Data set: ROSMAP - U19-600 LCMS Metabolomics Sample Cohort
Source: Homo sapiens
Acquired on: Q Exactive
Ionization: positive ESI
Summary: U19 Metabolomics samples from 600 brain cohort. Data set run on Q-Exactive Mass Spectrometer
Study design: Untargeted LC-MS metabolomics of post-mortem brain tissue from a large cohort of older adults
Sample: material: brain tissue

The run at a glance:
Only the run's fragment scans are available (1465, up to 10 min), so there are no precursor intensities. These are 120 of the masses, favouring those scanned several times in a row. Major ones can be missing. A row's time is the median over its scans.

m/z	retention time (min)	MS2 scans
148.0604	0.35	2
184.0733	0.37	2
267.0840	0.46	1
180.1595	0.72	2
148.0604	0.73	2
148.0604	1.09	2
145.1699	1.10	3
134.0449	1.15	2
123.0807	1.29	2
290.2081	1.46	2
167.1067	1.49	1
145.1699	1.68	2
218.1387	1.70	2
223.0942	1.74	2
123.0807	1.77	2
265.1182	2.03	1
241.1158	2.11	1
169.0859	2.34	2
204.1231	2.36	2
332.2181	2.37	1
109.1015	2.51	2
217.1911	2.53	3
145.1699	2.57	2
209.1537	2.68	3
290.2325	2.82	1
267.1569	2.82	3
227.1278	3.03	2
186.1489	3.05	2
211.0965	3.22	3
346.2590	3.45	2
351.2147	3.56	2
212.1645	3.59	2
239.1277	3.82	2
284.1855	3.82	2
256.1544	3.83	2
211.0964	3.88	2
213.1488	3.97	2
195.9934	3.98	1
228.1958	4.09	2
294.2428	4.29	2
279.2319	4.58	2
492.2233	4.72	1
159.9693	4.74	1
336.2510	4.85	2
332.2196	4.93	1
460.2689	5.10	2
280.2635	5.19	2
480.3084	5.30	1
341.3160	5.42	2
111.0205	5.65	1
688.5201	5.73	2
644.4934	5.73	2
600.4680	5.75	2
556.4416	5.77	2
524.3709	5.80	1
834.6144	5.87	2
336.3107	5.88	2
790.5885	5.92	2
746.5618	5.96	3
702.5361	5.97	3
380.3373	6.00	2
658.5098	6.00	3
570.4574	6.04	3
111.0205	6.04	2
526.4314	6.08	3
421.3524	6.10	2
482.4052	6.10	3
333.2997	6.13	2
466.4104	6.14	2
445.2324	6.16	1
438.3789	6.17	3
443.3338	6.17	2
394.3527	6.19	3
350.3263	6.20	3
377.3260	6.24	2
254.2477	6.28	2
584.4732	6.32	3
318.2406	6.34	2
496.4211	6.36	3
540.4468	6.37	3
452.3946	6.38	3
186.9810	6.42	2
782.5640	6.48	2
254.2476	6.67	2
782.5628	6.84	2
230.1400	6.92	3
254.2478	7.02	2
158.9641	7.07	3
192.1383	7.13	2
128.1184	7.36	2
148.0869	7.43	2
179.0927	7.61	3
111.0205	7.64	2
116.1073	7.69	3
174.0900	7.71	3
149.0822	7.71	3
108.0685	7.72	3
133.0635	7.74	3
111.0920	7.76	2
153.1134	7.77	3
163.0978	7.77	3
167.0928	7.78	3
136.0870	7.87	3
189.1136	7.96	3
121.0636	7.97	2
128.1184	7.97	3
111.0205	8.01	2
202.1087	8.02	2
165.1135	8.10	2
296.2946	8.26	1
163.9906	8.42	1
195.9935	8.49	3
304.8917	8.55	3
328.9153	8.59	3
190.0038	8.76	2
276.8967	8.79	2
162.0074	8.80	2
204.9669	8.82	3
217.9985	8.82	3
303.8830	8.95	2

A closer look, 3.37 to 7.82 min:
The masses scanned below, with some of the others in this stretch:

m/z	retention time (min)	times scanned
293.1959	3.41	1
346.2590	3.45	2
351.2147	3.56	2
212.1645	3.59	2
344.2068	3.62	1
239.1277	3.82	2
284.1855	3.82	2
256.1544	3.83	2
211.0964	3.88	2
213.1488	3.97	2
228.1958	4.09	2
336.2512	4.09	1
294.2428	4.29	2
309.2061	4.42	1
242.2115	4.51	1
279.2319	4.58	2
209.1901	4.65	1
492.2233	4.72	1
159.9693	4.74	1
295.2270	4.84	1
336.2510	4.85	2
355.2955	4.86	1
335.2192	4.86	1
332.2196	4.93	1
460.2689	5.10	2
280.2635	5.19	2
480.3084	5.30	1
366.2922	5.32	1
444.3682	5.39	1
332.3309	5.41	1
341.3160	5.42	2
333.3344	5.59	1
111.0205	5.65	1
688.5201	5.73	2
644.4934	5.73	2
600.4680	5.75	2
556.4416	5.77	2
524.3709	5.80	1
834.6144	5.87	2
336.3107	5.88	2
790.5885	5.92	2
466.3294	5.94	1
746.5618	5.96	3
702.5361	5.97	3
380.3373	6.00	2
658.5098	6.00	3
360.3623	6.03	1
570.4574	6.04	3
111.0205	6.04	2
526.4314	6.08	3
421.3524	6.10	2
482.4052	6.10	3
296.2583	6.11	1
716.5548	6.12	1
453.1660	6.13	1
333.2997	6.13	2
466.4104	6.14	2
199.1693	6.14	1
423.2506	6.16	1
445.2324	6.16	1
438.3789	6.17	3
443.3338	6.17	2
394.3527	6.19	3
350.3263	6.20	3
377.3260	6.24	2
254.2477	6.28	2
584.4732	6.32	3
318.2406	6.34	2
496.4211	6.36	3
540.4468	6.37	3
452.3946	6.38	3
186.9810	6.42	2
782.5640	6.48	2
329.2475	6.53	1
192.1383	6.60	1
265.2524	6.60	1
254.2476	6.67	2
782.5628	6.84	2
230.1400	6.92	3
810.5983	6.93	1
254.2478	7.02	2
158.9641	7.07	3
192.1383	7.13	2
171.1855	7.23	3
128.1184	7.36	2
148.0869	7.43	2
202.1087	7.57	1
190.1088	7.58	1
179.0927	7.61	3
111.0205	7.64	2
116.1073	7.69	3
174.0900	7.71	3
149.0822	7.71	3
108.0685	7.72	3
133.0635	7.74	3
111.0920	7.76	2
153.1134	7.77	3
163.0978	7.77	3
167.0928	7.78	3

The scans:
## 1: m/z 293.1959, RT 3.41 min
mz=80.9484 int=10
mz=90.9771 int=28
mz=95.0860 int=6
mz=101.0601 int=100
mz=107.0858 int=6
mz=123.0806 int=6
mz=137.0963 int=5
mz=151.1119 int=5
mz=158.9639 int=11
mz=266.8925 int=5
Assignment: Likely formula C14H28O6 ([M+H]+, ion C14H29O6+). Confidence 0.73.
Fragment ions:
- m/z 151.1119 C10H15O+
- m/z 137.0963 C9H13O+
- m/z 123.0806 C8H11O+
- m/z 107.0858 C8H11+
- m/z 101.0601 C5H9O2+
- m/z 95.0860 C7H11+

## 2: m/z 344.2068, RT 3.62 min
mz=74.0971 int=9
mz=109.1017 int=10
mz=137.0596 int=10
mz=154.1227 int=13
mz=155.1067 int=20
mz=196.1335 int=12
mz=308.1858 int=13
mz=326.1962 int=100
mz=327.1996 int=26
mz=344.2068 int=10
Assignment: Best ion formula, uncertain: C17H30NO6+. Confidence 0.81.
Fragment ions:
- m/z 344.2068 C17H30NO6+ (precursor)
- m/z 326.1962 C17H28NO5+
- m/z 308.1858 C17H26NO4+
- m/z 196.1335 C11H18NO2+
- m/z 155.1067 C9H15O2+
- m/z 154.1227 C9H16NO+
- m/z 137.0596 C8H9O2+
- m/z 109.1017 C8H13+
- m/z 74.0971 C4H12N+

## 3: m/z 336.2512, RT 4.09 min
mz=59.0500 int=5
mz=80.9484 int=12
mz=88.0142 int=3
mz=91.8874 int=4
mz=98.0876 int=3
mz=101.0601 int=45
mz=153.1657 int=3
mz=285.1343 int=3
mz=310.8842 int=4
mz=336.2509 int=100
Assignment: Composition C18H35NNaO3+; not identified further. This ion alone may not settle the call. Confidence 0.97.
Fragment ions:
- m/z 336.2509 C18H35NNaO3+ (precursor)
- m/z 101.0601 C5H9O2+
- m/z 59.0500 C3H7O+

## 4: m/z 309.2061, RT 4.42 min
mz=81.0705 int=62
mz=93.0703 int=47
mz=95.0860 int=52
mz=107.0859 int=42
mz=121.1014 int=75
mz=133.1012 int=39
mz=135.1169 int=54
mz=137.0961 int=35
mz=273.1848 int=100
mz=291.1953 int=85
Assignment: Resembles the [M+H-H2O]+ spectrum of FA 18:2;O3 (m/z 311.2217); the precursor differs by -H2. Ion formula C18H29O4+. The scaffold is a hypothesis.
Fragment ions:
- m/z 291.1953 C18H27O3+
- m/z 273.1848 C18H25O2+
- m/z 137.0961 C9H13O+
- m/z 135.1169 C10H15+
- m/z 133.1012 C10H13+
- m/z 121.1014 C9H13+
- m/z 107.0859 C8H11+
- m/z 95.0860 C7H11+
- m/z 93.0703 C7H9+
- m/z 81.0705 C6H9+

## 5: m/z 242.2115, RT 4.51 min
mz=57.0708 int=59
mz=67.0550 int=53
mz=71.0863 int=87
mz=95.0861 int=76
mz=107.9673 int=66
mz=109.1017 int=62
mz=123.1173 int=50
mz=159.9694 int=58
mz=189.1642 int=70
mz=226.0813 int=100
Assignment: Composition C14H28NO2+; not identified further. Confidence 1.00.
Fragment ions:
- m/z 189.1642 C14H21+
- m/z 123.1173 C9H15+
- m/z 109.1017 C8H13+
- m/z 95.0861 C7H11+
- m/z 71.0863 C5H11+
- m/z 67.0550 C5H7+
- m/z 57.0708 C4H9+

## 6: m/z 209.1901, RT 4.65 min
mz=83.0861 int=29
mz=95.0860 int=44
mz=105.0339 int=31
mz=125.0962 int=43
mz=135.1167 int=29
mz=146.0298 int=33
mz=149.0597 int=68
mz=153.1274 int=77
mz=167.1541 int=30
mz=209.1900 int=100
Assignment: Composition C14H25O+; not identified further. Confidence 1.00.
Fragment ions:
- m/z 209.1900 C14H25O+ (precursor)
- m/z 153.1274 C10H17O+
- m/z 135.1167 C10H15+
- m/z 125.0962 C8H13O+
- m/z 95.0860 C7H11+
- m/z 83.0861 C6H11+

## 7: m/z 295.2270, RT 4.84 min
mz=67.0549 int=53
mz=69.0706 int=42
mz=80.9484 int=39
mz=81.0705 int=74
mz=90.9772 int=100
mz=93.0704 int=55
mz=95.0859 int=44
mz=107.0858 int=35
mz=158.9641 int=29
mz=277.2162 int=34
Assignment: Likely formula C18H30O3 ([M+H]+, ion C18H31O3+). Confidence 0.83.
Fragment ions:
- m/z 277.2162 C18H29O2+
- m/z 107.0858 C8H11+
- m/z 95.0859 C7H11+
- m/z 93.0704 C7H9+
- m/z 81.0705 C6H9+
- m/z 69.0706 C5H9+
- m/z 67.0549 C5H7+

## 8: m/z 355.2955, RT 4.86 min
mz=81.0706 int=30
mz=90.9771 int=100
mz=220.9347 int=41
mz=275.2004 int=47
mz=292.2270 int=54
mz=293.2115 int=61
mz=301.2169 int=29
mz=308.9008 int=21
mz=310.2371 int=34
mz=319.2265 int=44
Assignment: Best ion formula, uncertain: C20H39N2O3+. This ion alone may not settle the call. Some main peaks are unassigned, so the spectrum may be mixed.

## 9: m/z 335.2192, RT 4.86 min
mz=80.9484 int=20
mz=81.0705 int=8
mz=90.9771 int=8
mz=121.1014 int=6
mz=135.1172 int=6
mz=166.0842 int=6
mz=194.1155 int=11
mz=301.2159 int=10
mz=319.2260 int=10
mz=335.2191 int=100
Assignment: Composition C18H32NaO4+; not identified further. This scan alone may not settle the call.

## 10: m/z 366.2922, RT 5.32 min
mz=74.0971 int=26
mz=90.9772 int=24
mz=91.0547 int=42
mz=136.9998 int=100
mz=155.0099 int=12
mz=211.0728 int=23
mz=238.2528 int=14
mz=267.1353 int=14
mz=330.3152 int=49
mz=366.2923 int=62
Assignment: Precursor loses HCl to 330.3152. By mass alone: 91.0547 C7H7+. Possible markers: 91.0547 (benzyl or tropylium).

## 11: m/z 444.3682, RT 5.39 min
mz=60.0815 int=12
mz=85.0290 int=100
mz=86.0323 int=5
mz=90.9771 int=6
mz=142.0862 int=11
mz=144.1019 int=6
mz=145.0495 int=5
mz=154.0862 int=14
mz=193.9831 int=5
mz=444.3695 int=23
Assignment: Level 3: CAR 18:0;O | C25H49NO5 | [M+H]+.
Fragment ions:
- m/z 444.3695 C25H50NO5+ (precursor)
- m/z 154.0862 C8H12NO2+
- m/z 145.0495 C6H9O4+
- m/z 144.1019 C7H14NO2+
- m/z 142.0862 C7H12NO2+
- m/z 85.0290 C4H5O2+
- m/z 60.0815 C3H10N+

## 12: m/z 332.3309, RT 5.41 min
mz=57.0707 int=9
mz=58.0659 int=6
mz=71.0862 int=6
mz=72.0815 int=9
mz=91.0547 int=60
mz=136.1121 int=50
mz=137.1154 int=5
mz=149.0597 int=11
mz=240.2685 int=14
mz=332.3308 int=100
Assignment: Composition C23H42N+; not identified further. Confidence 1.00. Class: Benzene and substituted derivatives.
Fragment ions:
- m/z 332.3308 C23H42N+ (precursor)
- m/z 240.2685 C16H34N+
- m/z 136.1121 C9H14N+
- m/z 91.0547 C7H7+
- m/z 72.0815 C4H10N+
- m/z 71.0862 C5H11+
- m/z 58.0659 C3H8N+
- m/z 57.0707 C4H9+
Structure candidates for C23H42N [M]+, most likely first:
- benzyl-dimethyl-tetradecan-2-ylazanium, CCCCCCCCCCCCC(C)[N+](C)(C)Cc1ccccc1 0.12
- Benzyl-dimethyl-tetradecylammonium, CCCCCCCCCCCCCC[N+](C)(C)Cc1ccccc1 0.06
- not listed 0.82

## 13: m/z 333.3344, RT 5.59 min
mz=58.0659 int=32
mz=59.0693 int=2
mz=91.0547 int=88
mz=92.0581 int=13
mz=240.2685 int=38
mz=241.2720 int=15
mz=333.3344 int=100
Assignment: Likely Benzyl-dimethyl-tetradecylammonium, CCCCCCCCCCCCCC[N+](C)(C)Cc1ccccc1 or a close isomer (C23H42N, [M]+). Confidence 0.90. Class: Benzene and substituted derivatives. The selected precursor is its M+1 isotope peak.

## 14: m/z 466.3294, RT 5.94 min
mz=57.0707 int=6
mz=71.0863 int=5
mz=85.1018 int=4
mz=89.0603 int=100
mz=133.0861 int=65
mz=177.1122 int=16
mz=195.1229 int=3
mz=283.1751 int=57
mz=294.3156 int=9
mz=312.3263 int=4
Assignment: Composition C23H49NO6P+; not identified further. Confidence 0.97. Class: Glycerophospholipids.
Fragment ions:
- m/z 294.3156 C20H40N+
- m/z 85.1018 C6H13+
- m/z 71.0863 C5H11+
- m/z 57.0707 C4H9+

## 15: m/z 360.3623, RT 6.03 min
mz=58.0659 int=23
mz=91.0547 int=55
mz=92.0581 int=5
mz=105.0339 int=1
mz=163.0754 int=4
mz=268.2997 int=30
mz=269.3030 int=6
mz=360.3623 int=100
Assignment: Cetalkonium, CCCCCCCCCCCCCCCC[N+](C)(C)Cc1ccccc1 or a close isomer (C25H46N, [M]+). Confidence 0.99. Class: Benzene and substituted derivatives.
Fragment ions:
- m/z 360.3623 C25H46N+ (precursor)
- m/z 268.2997 C18H38N+
- m/z 91.0547 C7H7+
- m/z 58.0659 C3H8N+

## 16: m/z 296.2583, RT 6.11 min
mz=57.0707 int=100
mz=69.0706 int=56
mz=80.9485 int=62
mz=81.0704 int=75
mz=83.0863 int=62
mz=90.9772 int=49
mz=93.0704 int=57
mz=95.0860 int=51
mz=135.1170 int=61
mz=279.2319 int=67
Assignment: Composition C18H34NO2+; not identified further. Confidence 1.00.
Fragment ions:
- m/z 279.2319 C18H31O2+
- m/z 135.1170 C10H15+
- m/z 95.0860 C7H11+
- m/z 93.0704 C7H9+
- m/z 83.0863 C6H11+
- m/z 81.0704 C6H9+
- m/z 69.0706 C5H9+
- m/z 57.0707 C4H9+

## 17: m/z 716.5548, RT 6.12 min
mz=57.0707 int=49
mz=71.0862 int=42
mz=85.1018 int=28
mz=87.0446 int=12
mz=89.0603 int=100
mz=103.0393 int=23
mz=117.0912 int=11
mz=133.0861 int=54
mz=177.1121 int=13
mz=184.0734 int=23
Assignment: [M+NH4]+ of C36H74O12; a weak lead is CCCCCCCCCCCCCCOCCOCCOCCOCCOCCOCCOCCOCCOCCOCCOCCO or something close to it. Confidence 0.55. Class: Organooxygen compounds.
Fragment ions:
- m/z 177.1121 C8H17O4+
- m/z 133.0861 C6H13O3+
- m/z 117.0912 C6H13O2+
- m/z 103.0393 C4H7O3+
- m/z 89.0603 C4H9O2+
- m/z 87.0446 C4H7O2+
- m/z 85.1018 C6H13+
- m/z 71.0862 C5H11+
- m/z 57.0707 C4H9+

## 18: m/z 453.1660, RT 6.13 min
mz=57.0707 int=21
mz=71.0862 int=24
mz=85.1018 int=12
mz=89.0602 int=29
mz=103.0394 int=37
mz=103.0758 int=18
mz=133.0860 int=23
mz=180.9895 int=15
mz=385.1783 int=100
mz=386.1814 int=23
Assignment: By mass alone: 133.0860 C6H13O3+, 103.0758 C5H11O2+, 103.0394 C4H7O3+, 89.0602 C4H9O2+, 85.1018 C6H13+. Possible markers: 133.0860 (polyethylene glycol unit), 89.0602 (polyethylene glycol unit).

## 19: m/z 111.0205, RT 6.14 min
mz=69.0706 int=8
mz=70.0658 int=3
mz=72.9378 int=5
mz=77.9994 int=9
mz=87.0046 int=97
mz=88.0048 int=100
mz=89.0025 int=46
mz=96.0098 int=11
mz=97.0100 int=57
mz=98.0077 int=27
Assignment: Best ion formula, uncertain: C2H8O3P+. This scan alone may not settle the call. Some main peaks are unassigned, so the spectrum may be mixed.

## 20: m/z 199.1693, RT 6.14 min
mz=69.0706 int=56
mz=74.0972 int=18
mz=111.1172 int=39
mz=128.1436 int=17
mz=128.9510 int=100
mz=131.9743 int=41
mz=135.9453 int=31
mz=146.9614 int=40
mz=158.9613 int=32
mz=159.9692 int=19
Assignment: Likely formula C12H22O2 ([M+H]+, ion C12H23O2+). Some main peaks are unassigned, so the spectrum may be mixed.

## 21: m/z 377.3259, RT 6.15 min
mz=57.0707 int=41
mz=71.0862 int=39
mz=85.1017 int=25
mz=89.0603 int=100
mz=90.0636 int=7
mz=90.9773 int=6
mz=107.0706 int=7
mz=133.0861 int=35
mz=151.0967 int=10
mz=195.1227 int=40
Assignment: [M+H]+ of C21H44O5; a weak lead is 2-[2-[2-(2-tridecoxyethoxy)ethoxy]ethoxy]ethanol, CCCCCCCCCCCCCOCCOCCOCCOCCO or something close to it. Confidence 0.58. Class: Organooxygen compounds.
Fragment ions:
- m/z 195.1227 C8H19O5+
- m/z 151.0967 C6H15O4+
- m/z 107.0706 C4H11O3+
- m/z 85.1017 C6H13+
- m/z 71.0862 C5H11+
- m/z 57.0707 C4H9+

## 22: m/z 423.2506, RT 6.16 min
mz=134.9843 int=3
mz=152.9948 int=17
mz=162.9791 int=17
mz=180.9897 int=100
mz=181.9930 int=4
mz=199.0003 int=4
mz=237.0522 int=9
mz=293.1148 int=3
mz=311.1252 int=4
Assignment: Tentatively dibutyl 2-dibutoxyphosphorylbutanedioate, CCCCOC(=O)CC(C(=O)OCCCC)P(=O)(OCCCC)OCCCC (C20H39O7P, [M+H]+). Confidence 0.63. Class: Organic phosphonic acids and derivatives.
Fragment ions:
- m/z 311.1252 C12H24O7P+
- m/z 237.0522 C8H14O6P+
- m/z 180.9897 C4H6O6P+
- m/z 162.9791 C4H4O5P+
- m/z 152.9948 C3H6O5P+
Structure candidates for C20H39O7P [M+H]+, most likely first:
- dibutyl 2-dibutoxyphosphorylbutanedioate, CCCCOC(=O)CC(C(=O)OCCCC)P(=O)(OCCCC)OCCCC 0.63
- not listed 0.37

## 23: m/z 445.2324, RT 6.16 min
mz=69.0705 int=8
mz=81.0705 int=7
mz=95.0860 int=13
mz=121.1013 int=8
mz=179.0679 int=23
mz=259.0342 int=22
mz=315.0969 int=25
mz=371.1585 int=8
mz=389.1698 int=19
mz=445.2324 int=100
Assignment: Comes out with scan 22, and the two masses fit one molecule, C20H39O7P, as [M+H]+ there and [M+Na]+ here. Tentatively dibutyl 2-dibutoxyphosphorylbutanedioate, CCCCOC(=O)CC(C(=O)OCCCC)P(=O)(OCCCC)OCCCC (C20H39O7P, [M+Na]+). This scan alone may not settle the call. Confidence 0.60.
Fragment ions:
- m/z 445.2324 C20H39NaO7P+ (precursor)
- m/z 389.1698 C16H31NaO7P+
- m/z 315.0969 C12H21NaO6P+
- m/z 259.0342 C8H13NaO6P+
- m/z 179.0679 C8H12NaO3+
- m/z 121.1013 C9H13+
- m/z 95.0860 C7H11+
- m/z 81.0705 C6H9+
- m/z 69.0705 C5H9+
Structure candidates for C20H39O7P [M+Na]+, most likely first:
- dibutyl 2-dibutoxyphosphorylbutanedioate, CCCCOC(=O)CC(C(=O)OCCCC)P(=O)(OCCCC)OCCCC 0.60
- not listed 0.40

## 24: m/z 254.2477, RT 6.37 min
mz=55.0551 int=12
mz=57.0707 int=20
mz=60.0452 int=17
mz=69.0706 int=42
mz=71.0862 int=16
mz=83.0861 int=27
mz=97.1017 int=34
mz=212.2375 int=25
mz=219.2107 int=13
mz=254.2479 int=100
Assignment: Composition C16H32NO+; not identified further. Confidence 1.00.
Fragment ions:
- m/z 254.2479 C16H32NO+ (precursor)
- m/z 219.2107 C16H27+
- m/z 212.2375 C14H30N+
- m/z 97.1017 C7H13+
- m/z 83.0861 C6H11+
- m/z 71.0862 C5H11+
- m/z 69.0706 C5H9+
- m/z 60.0452 C2H6NO+
- m/z 57.0707 C4H9+
- m/z 55.0551 C4H7+

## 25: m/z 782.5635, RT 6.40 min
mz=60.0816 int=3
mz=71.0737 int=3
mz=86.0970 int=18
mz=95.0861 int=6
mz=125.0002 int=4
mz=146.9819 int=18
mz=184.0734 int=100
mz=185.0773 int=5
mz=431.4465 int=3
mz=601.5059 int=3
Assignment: Composition C42H82NNaO8P+; not identified further. Confidence 0.95. Class: Glycerophospholipids.
Fragment ions:
- m/z 146.9819 C2H5NaO4P+
- m/z 95.0861 C7H11+
- m/z 86.0970 C5H12N+

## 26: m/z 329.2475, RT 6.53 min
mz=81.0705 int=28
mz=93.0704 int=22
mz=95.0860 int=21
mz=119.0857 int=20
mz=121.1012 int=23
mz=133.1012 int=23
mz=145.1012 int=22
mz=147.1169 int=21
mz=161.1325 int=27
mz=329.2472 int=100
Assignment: Composition C22H33O2+; not identified further. Confidence 1.00. Class: Fatty Acyls.
Fragment ions:
- m/z 329.2472 C22H33O2+ (precursor)
- m/z 161.1325 C12H17+
- m/z 147.1169 C11H15+
- m/z 145.1012 C11H13+
- m/z 133.1012 C10H13+
- m/z 121.1012 C9H13+
- m/z 119.0857 C9H11+
- m/z 95.0860 C7H11+
- m/z 93.0704 C7H9+
- m/z 81.0705 C6H9+

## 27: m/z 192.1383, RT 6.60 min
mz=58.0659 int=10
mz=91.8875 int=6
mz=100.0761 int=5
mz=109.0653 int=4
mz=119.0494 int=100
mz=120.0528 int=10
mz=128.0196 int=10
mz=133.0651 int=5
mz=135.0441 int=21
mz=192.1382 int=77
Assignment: Composition C12H18NO+; not identified further. Confidence 1.00. Class: Benzene and substituted derivatives.
Fragment ions:
- m/z 192.1382 C12H18NO+ (precursor)
- m/z 133.0651 C9H9O+
- m/z 119.0494 C8H7O+
- m/z 100.0761 C5H10NO+
- m/z 58.0659 C3H8N+

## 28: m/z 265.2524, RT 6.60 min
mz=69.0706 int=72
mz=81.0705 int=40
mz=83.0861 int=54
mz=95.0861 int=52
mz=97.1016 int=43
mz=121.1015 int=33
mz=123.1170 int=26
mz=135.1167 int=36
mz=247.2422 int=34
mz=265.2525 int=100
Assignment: Likely formula C18H34O2 ([M+H-H2O]+, ion C18H33O+). Confidence 0.93. Class: Fatty Acyls.
Fragment ions:
- m/z 265.2525 C18H33O+ (precursor)
- m/z 247.2422 C18H31+
- m/z 135.1167 C10H15+
- m/z 123.1170 C9H15+
- m/z 121.1015 C9H13+
- m/z 97.1016 C7H13+
- m/z 95.0861 C7H11+
- m/z 83.0861 C6H11+
- m/z 81.0705 C6H9+
- m/z 69.0706 C5H9+

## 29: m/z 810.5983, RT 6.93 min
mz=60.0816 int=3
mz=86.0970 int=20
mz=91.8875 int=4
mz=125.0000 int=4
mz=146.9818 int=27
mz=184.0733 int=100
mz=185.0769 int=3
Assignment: Likely formula C46H84NO8P ([M+H]+, ion C46H85NO8P+). Confidence 0.92. Class: Glycerophospholipids.
Fragment ions:
- m/z 184.0733 C5H15NO4P+
- m/z 125.0000 C2H6O4P+
- m/z 86.0970 C5H12N+

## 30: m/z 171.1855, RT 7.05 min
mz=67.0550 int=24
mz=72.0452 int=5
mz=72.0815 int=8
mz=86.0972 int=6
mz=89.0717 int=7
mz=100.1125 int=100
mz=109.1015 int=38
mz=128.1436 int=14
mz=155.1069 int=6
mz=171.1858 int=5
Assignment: Likely formula C10H22N2 ([M+H]+, ion C10H23N2+). Confidence 0.91.
Fragment ions:
- m/z 171.1858 C10H23N2+ (precursor)
- m/z 128.1436 C8H18N+
- m/z 100.1125 C6H14N+
- m/z 86.0972 C5H12N+
- m/z 72.0815 C4H10N+
- m/z 67.0550 C5H7+

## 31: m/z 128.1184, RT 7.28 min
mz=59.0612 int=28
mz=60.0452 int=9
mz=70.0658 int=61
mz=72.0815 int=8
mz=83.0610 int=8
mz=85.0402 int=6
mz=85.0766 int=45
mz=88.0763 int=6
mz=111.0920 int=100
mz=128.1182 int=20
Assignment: Composition C6H14N3+; not identified further. Confidence 1.00.
Fragment ions:
- m/z 128.1182 C6H14N3+ (precursor)
- m/z 111.0920 C6H11N2+
- m/z 85.0766 C4H9N2+
- m/z 83.0610 C4H7N2+
- m/z 72.0815 C4H10N+
- m/z 70.0658 C4H8N+
- m/z 59.0612 C2H7N2+
Structure candidates for C6H13N3 [M+H]+, most likely first:
- 2-(2-methyl-4,5-dihydroimidazol-1-yl)ethanamine, CC1=NCCN1CCN 0.10
- not listed 0.90

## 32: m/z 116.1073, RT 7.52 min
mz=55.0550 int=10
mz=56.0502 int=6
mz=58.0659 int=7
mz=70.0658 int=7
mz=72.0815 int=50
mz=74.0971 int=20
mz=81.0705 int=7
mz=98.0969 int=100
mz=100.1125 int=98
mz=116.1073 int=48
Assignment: Composition C6H14NO+; not identified further. Confidence 1.00. Class: Organooxygen compounds.
Fragment ions:
- m/z 116.1073 C6H14NO+ (precursor)
- m/z 98.0969 C6H12N+
- m/z 81.0705 C6H9+
- m/z 74.0971 C4H12N+
- m/z 72.0815 C4H10N+
- m/z 70.0658 C4H8N+
- m/z 58.0659 C3H8N+
- m/z 56.0502 C3H6N+
- m/z 55.0550 C4H7+

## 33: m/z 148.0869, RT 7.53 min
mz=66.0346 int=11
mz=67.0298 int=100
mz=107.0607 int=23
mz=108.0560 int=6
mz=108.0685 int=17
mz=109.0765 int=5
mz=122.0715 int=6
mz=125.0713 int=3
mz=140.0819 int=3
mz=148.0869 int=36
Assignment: Composition C8H10N3+; not identified further. Confidence 1.00.
Fragment ions:
- m/z 148.0869 C8H10N3+ (precursor)
- m/z 122.0715 C6H8N3+
- m/z 109.0765 C6H9N2+
- m/z 108.0685 C6H8N2+•
- m/z 108.0560 C5H6N3+
- m/z 107.0607 C6H7N2+
- m/z 67.0298 C3H3N2+
- m/z 66.0346 C4H4N+
Structure candidates for C8H9N3 [M+H]+, most likely first:
- 5,7-dimethylimidazo[1,2-a]pyrimidine, Cc1cc(C)n2ccnc2n1 0.10
- not listed 0.90

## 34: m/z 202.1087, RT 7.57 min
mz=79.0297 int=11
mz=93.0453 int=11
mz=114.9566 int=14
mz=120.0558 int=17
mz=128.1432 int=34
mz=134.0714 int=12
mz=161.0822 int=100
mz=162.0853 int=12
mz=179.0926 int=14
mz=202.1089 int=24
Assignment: Composition C10H12N5+; not identified further. Confidence 0.96.
Fragment ions:
- m/z 202.1089 C10H12N5+ (precursor)
- m/z 161.0822 C8H9N4+
- m/z 134.0714 C7H8N3+
- m/z 120.0558 C6H6N3+
- m/z 93.0453 C5H5N2+
- m/z 79.0297 C4H3N2+

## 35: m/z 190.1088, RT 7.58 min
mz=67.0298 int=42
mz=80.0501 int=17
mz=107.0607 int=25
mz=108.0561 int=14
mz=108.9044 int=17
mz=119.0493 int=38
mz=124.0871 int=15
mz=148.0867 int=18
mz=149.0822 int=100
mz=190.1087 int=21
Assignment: Composition C9H12N5+; not identified further. Confidence 0.99.
Fragment ions:
- m/z 190.1087 C9H12N5+ (precursor)
- m/z 149.0822 C7H9N4+
- m/z 148.0867 C8H10N3+
- m/z 124.0871 C6H10N3+
- m/z 108.0561 C5H6N3+
- m/z 107.0607 C6H7N2+
- m/z 80.0501 C5H6N+
- m/z 67.0298 C3H3N2+

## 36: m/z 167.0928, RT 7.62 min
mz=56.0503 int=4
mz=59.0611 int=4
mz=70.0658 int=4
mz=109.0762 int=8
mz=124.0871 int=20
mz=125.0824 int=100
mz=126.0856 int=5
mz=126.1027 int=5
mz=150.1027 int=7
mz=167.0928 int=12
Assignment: Composition C7H11N4O+; not identified further. Confidence 0.98. Class: Organonitrogen compounds.
Fragment ions:
- m/z 167.0928 C7H11N4O+ (precursor)
- m/z 125.0824 C5H9N4+
- m/z 124.0871 C6H10N3+
- m/z 109.0762 C6H9N2+
- m/z 70.0658 C4H8N+

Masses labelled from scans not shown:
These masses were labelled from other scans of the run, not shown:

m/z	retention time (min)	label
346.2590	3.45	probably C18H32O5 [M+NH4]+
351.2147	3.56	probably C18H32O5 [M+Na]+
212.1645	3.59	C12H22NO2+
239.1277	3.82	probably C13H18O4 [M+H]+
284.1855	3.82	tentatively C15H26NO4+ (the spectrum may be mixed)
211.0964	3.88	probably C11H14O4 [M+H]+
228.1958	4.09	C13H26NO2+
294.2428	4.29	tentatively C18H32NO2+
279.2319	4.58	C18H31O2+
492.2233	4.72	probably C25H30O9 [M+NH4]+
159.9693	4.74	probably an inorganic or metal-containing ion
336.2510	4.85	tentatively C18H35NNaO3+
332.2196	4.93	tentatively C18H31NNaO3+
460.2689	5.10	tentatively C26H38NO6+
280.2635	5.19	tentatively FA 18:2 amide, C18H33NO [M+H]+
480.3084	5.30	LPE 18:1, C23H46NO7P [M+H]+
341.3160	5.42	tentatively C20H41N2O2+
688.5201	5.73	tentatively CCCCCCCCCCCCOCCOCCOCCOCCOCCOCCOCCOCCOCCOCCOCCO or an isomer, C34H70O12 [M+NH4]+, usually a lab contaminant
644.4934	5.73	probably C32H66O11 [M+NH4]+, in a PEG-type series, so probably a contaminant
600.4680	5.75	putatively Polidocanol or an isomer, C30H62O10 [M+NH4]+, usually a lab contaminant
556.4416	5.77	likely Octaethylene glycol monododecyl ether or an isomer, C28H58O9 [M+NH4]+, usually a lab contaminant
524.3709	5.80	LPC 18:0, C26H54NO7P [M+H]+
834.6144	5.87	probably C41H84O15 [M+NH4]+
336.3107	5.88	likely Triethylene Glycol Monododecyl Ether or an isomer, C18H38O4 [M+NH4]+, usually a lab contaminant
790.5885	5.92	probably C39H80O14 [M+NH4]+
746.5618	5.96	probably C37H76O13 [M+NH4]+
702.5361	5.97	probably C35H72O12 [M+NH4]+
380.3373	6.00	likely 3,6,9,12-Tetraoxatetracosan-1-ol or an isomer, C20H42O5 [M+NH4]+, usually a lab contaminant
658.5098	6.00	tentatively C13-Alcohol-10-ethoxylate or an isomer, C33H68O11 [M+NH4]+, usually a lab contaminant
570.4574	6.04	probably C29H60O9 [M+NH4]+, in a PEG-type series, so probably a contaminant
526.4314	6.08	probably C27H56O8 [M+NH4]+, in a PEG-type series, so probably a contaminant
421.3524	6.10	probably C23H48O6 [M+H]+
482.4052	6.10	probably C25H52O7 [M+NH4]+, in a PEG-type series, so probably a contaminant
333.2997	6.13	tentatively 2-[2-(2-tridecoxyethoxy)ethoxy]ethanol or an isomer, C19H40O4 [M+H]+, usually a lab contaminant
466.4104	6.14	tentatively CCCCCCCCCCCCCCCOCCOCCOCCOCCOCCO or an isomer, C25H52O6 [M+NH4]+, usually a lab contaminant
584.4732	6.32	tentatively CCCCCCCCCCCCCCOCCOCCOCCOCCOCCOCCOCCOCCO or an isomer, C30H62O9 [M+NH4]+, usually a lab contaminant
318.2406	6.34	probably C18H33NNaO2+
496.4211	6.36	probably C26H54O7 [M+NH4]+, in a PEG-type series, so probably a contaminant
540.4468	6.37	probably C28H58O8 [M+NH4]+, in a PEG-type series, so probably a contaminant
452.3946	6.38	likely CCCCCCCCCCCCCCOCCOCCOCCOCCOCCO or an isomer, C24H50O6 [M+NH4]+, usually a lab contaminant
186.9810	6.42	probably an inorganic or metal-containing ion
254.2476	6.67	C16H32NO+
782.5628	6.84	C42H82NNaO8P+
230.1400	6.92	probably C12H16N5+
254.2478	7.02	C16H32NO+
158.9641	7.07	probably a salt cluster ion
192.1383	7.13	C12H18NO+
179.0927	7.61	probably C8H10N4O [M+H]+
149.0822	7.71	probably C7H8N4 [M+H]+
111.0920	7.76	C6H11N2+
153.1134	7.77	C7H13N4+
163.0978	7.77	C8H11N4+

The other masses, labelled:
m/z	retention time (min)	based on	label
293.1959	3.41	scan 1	probably C14H28O6 [M+H]+
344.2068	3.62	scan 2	tentatively C17H30NO6+
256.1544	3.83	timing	probably [M+NH4]+ of the molecule that gives 239.1277 (C13H18O4)
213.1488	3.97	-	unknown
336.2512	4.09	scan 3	probably C18H35NNaO3+
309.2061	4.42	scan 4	C18H29O4+
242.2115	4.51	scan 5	C14H28NO2+
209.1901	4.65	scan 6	C14H25O+
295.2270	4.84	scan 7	probably C18H30O3 [M+H]+
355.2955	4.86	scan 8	tentatively C20H39N2O3+ (the spectrum may be mixed)
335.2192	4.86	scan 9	probably C18H32NaO4+
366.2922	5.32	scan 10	unknown
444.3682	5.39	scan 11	CAR 18:0;O, C25H49NO5 [M+H]+
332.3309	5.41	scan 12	C23H42N+
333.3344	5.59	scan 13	perhaps an isotope peak of C23H42N+
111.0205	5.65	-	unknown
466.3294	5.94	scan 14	C23H49NO6P+
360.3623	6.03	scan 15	Cetalkonium or an isomer, C25H46N [M]+, usually a lab contaminant
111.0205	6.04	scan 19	tentatively C2H8O3P+ (the spectrum may be mixed)
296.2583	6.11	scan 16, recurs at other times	C18H34NO2+ (perhaps background, or a peak's tail)
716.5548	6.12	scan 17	tentatively CCCCCCCCCCCCCCOCCOCCOCCOCCOCCOCCOCCOCCOCCOCCOCCO or an isomer, C36H74O12 [M+NH4]+, usually a lab contaminant
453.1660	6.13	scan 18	unknown
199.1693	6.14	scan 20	probably C12H22O2 [M+H]+ (the spectrum may be mixed)
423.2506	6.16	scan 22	tentatively dibutyl 2-dibutoxyphosphorylbutanedioate, C20H39O7P [M+H]+, usually a lab contaminant
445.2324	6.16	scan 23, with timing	probably [M+Na]+ of the molecule that gives 423.2506 (tentatively dibutyl 2-dibutoxyphosphorylbutanedioate), usually a lab contaminant
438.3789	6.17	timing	probably [M+NH4]+ of the molecule that gives 421.3524 (C23H48O6)
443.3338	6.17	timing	probably [M+Na]+ of the molecule that gives 421.3524 (C23H48O6)
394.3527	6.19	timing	probably [M+NH4]+ of the molecule that gives 377.3260 (C21H44O5), usually a lab contaminant
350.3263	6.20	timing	probably [M+NH4]+ of the molecule that gives 333.2997 (tentatively 2-[2-(2-tridecoxyethoxy)ethoxy]ethanol or an isomer), usually a lab contaminant
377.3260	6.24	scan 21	tentatively 2-[2-[2-(2-tridecoxyethoxy)ethoxy]ethoxy]ethanol or an isomer, C21H44O5 [M+H]+, usually a lab contaminant
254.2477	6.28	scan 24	C16H32NO+
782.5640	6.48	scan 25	C42H82NNaO8P+
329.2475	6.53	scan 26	C22H33O2+
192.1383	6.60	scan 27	C12H18NO+
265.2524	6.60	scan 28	probably C18H34O2 [M+H-H2O]+
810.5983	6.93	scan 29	probably C46H84NO8P [M+H]+
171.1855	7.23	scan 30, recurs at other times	probably C10H22N2 [M+H]+ (perhaps background, or a peak's tail)
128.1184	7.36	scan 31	C6H14N3+
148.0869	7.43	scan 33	C8H10N3+
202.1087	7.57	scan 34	C10H12N5+
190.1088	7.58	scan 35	C9H12N5+
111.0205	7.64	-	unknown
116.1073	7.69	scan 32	C6H14NO+
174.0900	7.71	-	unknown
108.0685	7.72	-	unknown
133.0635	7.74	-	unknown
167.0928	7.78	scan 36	C7H11N4O+

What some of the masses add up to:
- At 3.82 min, 2 masses probably come from one molecule, C13H18O4: 239.1277 [M+H]+ and 256.1544 [M+NH4]+.
- At 6.10 min, 3 masses probably come from one molecule, C23H48O6: 421.3524 [M+H]+, 443.3338 [M+Na]+ and 438.3789 [M+NH4]+.
- At 6.13 min, 2 masses probably come from one molecule, tentatively 2-[2-(2-tridecoxyethoxy)ethoxy]ethanol or an isomer (C19H40O4), usually a lab contaminant: 333.2997 [M+H]+ and 350.3263 [M+NH4]+.
- At 6.16 min, 2 masses probably come from one molecule, tentatively dibutyl 2-dibutoxyphosphorylbutanedioate (C20H39O7P), usually a lab contaminant: 423.2506 [M+H]+ and 445.2324 [M+Na]+.
- At 6.24 min, 2 masses probably come from one molecule, tentatively 2-[2-[2-(2-tridecoxyethoxy)ethoxy]ethoxy]ethanol or an isomer (C21H44O5), usually a lab contaminant: 377.3260 [M+H]+ and 394.3527 [M+NH4]+.